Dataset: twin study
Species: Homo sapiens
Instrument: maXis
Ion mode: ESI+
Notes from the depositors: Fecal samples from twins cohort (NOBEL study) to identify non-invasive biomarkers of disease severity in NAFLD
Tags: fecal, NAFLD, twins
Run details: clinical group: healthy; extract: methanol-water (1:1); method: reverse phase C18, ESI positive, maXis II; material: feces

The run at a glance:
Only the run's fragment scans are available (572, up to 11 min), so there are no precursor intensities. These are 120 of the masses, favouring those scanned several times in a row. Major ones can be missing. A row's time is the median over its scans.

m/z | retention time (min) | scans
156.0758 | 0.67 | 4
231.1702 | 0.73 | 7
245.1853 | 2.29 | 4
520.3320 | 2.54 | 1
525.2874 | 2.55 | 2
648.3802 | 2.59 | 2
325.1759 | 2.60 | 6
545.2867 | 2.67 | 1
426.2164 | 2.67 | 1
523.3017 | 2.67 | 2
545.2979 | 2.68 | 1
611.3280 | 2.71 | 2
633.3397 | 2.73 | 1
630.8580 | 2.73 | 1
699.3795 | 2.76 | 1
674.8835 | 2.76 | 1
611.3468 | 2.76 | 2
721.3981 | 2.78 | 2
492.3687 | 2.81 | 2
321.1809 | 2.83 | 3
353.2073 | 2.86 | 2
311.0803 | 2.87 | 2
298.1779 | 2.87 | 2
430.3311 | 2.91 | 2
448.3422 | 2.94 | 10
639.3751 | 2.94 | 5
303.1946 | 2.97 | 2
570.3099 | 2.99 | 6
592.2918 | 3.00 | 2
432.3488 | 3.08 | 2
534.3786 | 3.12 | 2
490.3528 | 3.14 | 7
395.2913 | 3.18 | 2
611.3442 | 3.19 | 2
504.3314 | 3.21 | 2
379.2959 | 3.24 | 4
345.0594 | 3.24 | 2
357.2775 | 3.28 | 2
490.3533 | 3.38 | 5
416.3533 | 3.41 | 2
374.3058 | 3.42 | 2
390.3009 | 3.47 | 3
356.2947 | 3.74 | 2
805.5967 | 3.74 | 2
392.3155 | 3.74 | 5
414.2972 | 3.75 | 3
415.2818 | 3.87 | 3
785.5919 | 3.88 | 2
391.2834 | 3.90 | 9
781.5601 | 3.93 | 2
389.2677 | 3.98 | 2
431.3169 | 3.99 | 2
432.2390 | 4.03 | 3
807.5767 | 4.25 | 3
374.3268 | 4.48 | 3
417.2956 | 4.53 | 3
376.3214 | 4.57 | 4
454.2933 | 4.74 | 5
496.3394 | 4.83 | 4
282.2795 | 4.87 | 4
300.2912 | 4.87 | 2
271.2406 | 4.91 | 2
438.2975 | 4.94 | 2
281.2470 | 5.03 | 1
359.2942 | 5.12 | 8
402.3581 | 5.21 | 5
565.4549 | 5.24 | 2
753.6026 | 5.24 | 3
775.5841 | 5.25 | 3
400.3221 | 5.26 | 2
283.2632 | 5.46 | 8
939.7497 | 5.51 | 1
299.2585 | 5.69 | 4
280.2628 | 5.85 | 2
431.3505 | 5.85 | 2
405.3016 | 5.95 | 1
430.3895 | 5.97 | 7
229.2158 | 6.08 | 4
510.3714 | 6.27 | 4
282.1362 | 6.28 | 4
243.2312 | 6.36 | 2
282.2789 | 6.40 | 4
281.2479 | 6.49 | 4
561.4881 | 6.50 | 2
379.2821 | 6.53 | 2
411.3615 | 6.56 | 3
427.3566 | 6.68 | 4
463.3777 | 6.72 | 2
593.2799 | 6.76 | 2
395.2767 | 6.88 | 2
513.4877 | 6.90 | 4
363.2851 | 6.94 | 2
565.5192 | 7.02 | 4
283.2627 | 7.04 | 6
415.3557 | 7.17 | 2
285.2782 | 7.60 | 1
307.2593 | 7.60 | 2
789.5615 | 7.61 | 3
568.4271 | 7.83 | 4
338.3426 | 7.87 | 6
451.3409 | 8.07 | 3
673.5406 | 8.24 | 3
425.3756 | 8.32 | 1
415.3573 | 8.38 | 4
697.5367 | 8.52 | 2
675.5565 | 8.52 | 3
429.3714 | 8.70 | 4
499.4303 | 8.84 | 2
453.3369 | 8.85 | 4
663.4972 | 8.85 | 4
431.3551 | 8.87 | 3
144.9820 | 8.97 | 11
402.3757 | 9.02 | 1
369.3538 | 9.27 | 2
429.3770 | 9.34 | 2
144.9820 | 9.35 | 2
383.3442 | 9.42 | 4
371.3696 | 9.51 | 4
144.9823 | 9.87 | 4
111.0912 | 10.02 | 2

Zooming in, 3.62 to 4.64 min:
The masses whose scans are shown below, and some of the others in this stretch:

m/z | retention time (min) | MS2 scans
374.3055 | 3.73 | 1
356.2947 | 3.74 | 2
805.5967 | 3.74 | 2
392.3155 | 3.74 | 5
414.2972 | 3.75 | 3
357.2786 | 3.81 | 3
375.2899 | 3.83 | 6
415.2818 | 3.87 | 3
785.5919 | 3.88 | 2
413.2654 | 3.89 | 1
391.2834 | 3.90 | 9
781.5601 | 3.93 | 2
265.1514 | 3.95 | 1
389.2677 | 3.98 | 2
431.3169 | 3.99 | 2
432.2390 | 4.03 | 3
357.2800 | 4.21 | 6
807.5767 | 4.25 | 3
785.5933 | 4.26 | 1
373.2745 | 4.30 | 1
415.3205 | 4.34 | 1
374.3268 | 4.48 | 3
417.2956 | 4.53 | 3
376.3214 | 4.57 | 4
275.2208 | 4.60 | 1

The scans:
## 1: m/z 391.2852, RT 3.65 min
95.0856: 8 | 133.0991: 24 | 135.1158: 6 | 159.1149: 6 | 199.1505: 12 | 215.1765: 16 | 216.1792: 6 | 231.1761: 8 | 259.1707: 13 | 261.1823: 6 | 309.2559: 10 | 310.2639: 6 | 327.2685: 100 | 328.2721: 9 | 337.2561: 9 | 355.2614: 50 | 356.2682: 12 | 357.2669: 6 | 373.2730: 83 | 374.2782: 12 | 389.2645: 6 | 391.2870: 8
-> The ion is C24H39O4+. This scan alone may not settle the call. Confidence 0.94.
Annotated peaks:
- 95.0856 C7H11+
- 135.1158 C10H15+
- 261.1823 C17H25O2+
- 309.2559 C23H33+
- 327.2685 C23H35O+ (CH2O2 + H2O lost)
- 355.2614 C24H35O2+ (2 H2O lost)
- 356.2682 C24H36O2+•
- 373.2730 C24H37O3+ (H2O lost)

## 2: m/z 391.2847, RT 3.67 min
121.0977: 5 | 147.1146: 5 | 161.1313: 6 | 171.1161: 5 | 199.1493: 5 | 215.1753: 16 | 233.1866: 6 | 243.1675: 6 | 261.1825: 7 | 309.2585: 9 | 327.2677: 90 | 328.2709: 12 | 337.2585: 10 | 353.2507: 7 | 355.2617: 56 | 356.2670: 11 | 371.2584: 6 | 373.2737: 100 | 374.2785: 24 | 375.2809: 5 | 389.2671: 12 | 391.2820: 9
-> The ion is C24H39O4+. Confidence 1.00. Class: Steroids and steroid derivatives.
Annotated peaks:
- 161.1313 C12H17+
- 171.1161 C13H15+
- 261.1825 C17H25O2+
- 327.2677 C23H35O+ (CH2O2 + H2O lost)
- 355.2617 C24H35O2+ (2 H2O lost)
- 373.2737 C24H37O3+ (H2O lost)
- 391.2820 precursor

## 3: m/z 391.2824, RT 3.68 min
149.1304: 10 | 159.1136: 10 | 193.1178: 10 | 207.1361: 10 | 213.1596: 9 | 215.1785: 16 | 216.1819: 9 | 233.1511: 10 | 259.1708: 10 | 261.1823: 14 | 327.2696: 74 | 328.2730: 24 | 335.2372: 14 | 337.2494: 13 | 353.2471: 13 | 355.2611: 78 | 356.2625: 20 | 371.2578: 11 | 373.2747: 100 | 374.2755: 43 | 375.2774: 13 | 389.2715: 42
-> The ion is C24H39O4+. This scan alone may not settle the call.

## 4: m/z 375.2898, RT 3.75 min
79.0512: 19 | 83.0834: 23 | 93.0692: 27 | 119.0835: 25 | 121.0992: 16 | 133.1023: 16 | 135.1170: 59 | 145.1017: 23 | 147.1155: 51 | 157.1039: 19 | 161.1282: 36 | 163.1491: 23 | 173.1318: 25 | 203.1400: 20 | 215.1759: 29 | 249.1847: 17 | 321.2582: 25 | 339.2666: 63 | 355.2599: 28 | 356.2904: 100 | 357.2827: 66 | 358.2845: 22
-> Tentative composition C24H39O3+. This scan alone may not settle the call.

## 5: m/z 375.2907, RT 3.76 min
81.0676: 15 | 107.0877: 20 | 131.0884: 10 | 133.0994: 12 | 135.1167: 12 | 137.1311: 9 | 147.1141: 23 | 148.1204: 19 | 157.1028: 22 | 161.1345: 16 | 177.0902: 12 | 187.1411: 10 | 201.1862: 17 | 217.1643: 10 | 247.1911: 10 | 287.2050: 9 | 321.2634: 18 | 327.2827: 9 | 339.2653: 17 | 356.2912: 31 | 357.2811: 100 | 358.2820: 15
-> Tentative composition C24H39O3+.

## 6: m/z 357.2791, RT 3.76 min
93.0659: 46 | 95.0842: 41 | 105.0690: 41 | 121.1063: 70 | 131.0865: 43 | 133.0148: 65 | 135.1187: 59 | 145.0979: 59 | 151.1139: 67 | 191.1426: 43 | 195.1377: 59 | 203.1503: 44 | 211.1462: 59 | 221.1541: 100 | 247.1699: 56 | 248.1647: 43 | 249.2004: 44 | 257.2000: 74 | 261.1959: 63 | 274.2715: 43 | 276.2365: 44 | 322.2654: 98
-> Tentative composition C24H37O2+.

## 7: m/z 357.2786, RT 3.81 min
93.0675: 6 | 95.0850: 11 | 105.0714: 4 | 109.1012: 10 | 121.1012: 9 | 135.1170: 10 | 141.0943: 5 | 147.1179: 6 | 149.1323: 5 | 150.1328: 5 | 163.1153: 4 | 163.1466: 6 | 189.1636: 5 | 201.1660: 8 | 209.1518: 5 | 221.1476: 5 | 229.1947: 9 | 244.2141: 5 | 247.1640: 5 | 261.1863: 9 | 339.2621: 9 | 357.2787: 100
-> The ion is C24H37O2+.

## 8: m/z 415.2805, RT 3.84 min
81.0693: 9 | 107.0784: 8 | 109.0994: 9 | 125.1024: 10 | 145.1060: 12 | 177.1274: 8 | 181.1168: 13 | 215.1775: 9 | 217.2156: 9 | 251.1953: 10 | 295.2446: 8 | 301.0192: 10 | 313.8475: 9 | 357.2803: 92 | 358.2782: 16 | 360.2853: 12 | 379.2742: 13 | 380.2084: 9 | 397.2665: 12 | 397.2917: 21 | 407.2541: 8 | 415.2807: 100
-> Likely formula C24H40O4 ([M+Na]+, ion C24H40NaO4+).

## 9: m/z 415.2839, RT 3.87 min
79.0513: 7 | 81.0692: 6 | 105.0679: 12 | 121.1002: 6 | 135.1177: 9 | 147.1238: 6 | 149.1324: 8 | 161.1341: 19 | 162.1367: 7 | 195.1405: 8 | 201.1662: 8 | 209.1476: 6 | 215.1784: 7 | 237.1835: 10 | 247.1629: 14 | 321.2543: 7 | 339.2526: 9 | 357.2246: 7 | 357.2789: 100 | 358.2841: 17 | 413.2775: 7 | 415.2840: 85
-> By mass alone: 149.1324 C11H17+, 147.1238 C5H15N4O+, 121.1002 C9H13+, 81.0692 C6H9+. No formula scored well. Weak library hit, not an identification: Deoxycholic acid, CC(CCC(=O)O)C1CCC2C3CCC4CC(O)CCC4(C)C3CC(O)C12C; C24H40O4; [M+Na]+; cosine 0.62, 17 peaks.

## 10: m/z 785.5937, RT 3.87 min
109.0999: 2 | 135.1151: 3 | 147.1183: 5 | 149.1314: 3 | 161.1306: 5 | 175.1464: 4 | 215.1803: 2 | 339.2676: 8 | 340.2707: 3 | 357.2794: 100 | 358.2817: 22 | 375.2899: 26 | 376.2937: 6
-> Comes out with scan 8, and together they fit one molecule, C24H40O4, as [M+Na]+ there and [2M+H]+ here. The ion is then C48H81O8+.

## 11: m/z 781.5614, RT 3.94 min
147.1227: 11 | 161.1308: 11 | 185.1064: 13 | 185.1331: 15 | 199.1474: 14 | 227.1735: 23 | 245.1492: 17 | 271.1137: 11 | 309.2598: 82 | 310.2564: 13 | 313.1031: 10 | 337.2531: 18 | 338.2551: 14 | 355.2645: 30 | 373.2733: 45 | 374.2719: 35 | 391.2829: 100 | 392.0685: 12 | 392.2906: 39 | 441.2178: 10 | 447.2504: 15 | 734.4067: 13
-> The ion is C48H77O8+. This scan alone may not settle the call.

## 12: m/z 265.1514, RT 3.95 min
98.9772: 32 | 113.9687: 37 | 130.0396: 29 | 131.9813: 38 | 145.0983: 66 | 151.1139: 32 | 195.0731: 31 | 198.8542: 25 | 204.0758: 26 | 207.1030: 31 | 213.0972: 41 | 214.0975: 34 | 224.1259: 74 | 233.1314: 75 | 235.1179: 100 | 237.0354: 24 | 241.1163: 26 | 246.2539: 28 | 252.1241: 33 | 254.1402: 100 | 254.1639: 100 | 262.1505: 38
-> No formula scored well. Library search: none.

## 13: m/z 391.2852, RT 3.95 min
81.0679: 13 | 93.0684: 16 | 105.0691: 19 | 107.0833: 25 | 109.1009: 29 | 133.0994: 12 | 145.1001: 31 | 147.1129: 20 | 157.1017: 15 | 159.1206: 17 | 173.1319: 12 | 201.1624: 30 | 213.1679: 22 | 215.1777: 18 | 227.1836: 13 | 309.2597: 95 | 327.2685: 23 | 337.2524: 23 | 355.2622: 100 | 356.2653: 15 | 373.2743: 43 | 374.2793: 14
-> Likely formula C24H38O4 ([M+H]+, ion C24H39O4+). Confidence 0.89. Class: Steroids and steroid derivatives.
Annotated peaks:
- 93.0684 C7H9+
- 105.0691 C8H9+
- 109.1009 C8H13+
- 133.0994 C10H13+
- 145.1001 C11H13+
- 173.1319 C13H17+
- 201.1624 C15H21+
- 215.1777 C16H23+
- 327.2685 C23H35O+ (CH2O2 + H2O lost)
- 337.2524 C24H33O+ (3 H2O lost)
- 355.2622 C24H35O2+ (2 H2O lost)

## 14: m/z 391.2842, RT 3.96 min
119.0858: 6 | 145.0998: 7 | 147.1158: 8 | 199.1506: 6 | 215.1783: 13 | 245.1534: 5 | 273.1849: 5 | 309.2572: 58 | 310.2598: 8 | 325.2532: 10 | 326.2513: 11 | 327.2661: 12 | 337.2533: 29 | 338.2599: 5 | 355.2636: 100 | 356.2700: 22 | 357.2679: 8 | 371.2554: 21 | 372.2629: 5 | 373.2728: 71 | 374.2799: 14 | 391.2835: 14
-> [M+H]+ of C24H38O4; best candidate, uncertain: 12-Ketolithocholic acid, CC(CCC(=O)O)C1CCC2C3CCC4CC(O)CCC4(C)C3CC(=O)C12C.

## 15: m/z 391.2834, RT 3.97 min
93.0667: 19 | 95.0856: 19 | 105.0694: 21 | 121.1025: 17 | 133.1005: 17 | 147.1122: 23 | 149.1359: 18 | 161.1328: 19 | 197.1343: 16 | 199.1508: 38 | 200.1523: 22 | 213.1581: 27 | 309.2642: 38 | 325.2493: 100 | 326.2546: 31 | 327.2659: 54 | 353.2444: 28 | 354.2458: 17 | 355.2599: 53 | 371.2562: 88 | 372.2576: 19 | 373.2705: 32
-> The ion is C24H39O4+.

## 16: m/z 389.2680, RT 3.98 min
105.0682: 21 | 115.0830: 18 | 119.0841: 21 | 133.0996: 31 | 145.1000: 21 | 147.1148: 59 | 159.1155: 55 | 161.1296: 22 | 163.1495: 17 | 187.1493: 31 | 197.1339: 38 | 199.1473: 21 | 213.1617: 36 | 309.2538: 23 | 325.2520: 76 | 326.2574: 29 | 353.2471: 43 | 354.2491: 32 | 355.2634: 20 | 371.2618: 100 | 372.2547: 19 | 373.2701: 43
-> The ion is C24H37O4+.

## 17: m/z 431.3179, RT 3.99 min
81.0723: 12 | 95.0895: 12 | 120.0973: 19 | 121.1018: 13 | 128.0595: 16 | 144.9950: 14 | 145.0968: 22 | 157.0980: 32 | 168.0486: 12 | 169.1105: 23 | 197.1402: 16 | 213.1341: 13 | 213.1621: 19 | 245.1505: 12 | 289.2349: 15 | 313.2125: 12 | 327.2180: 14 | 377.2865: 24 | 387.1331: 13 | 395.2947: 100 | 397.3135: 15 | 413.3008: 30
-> The ion is C27H43O4+. This scan alone may not settle the call. Much of the strong signal is not assigned to this ion.

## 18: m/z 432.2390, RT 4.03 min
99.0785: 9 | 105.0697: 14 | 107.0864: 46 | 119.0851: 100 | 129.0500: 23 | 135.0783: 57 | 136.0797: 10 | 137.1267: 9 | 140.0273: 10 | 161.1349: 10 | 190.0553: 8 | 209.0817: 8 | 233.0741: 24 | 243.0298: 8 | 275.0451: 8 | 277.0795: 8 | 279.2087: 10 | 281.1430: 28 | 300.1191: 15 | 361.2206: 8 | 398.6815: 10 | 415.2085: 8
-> Tentative composition C24H34NO6+. This scan alone may not settle the call.

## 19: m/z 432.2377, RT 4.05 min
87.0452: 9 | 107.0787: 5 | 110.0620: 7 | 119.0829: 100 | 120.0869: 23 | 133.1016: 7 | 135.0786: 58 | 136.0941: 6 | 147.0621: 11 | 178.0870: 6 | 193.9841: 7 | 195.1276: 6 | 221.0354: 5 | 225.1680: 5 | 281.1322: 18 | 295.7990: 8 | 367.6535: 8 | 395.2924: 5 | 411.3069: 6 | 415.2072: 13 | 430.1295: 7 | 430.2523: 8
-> Tentative composition C24H34NO6+. This scan alone may not settle the call. Much of the strong signal is not assigned to this ion.

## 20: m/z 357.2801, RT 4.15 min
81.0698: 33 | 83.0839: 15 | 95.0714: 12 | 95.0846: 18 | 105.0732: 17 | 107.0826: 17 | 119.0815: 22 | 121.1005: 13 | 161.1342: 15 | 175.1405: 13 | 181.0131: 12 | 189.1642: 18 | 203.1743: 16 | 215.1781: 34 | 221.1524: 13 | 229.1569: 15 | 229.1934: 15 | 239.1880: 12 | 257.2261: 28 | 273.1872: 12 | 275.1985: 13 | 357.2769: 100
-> Tentative composition C24H37O2+.

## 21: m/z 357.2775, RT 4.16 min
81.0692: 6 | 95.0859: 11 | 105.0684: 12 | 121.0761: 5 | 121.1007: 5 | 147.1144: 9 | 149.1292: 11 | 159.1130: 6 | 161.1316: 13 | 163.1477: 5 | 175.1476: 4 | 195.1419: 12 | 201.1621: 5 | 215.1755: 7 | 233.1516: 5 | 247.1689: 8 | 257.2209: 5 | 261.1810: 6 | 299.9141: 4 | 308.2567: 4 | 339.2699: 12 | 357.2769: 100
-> The ion is C24H37O2+.

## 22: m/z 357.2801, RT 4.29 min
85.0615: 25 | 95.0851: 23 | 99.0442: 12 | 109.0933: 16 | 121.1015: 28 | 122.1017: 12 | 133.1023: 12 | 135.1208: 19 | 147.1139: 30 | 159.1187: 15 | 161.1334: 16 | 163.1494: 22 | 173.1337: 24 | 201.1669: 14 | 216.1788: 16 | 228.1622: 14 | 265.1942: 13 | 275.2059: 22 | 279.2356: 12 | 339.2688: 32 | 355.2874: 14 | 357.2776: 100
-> Tentative composition C24H37O2+.

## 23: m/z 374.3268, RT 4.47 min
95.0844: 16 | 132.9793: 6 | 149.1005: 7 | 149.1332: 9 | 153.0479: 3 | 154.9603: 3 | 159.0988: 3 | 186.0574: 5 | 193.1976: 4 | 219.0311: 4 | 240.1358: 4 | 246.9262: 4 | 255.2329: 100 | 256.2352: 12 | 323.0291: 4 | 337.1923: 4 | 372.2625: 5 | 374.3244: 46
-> Tentative composition C21H44NO4+. This scan alone may not settle the call.

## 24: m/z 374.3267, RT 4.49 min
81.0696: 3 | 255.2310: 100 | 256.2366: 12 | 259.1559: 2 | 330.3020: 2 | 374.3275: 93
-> Tentative formulas, best first: C21H44NO4+ 0.74. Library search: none.

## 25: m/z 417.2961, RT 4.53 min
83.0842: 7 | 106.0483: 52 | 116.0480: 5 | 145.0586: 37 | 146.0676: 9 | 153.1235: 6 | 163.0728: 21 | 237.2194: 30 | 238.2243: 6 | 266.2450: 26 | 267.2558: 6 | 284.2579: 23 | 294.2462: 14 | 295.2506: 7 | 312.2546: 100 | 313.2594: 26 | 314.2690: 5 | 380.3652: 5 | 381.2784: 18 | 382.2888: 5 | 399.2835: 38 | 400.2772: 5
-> Likely formula C21H40N2O6 ([M+H]+, ion C21H41N2O6+).

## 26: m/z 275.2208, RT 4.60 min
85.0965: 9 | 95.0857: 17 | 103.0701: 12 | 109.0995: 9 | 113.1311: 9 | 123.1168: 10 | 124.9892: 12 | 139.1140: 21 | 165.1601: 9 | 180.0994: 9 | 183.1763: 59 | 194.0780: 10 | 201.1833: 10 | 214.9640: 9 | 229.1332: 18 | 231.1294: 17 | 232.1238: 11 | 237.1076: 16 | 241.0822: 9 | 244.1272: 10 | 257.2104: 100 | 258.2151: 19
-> Tentatively the lipid MG 12:0 (C15H30O4, [M+H]+). Much of the strong signal is not assigned to this ion.

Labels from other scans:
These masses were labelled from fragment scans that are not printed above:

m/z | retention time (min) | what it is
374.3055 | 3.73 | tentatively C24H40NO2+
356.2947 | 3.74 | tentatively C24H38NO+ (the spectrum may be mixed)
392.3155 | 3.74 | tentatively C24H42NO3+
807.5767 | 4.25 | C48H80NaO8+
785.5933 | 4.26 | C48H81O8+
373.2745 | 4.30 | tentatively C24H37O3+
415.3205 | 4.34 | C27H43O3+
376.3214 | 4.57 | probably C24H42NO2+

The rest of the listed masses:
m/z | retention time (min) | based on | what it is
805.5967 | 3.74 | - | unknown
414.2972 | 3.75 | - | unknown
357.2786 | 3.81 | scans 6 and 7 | tentatively C24H37O2+
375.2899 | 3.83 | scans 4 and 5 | tentatively C24H39O3+
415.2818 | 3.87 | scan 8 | probably C24H40O4 [M+Na]+
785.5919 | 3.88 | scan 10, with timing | probably [2M+H]+ of the molecule that gives 415.2818 (C24H40O4)
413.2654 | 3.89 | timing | probably [M+Na]+ of the molecule that gives 391.2834 (tentatively 12-Ketolithocholic acid)
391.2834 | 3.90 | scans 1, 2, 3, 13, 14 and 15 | tentatively 12-Ketolithocholic acid, C24H38O4 [M+H]+
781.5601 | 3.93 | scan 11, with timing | probably [2M+H]+ of the molecule that gives 391.2834 (tentatively 12-Ketolithocholic acid)
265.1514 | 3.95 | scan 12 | unknown
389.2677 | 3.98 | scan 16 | probably C24H37O4+
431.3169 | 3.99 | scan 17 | probably C27H43O4+ (the spectrum may be mixed)
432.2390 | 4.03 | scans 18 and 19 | tentatively C24H34NO6+
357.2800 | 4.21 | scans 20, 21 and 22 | tentatively C24H37O2+
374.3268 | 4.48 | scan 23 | tentatively C21H44NO4+
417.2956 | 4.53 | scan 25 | probably C21H40N2O6 [M+H]+
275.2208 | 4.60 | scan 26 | tentatively MG 12:0, C15H30O4 [M+H]+ (the spectrum may be mixed)

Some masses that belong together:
- At 3.87 min, 2 masses probably come from one molecule, C24H40O4: 415.2818 [M+Na]+ and 785.5919 [2M+H]+.
- At 3.90 min, 3 masses probably come from one molecule, tentatively 12-Ketolithocholic acid (C24H38O4): 391.2834 [M+H]+, 413.2654 [M+Na]+ and 781.5601 [2M+H]+.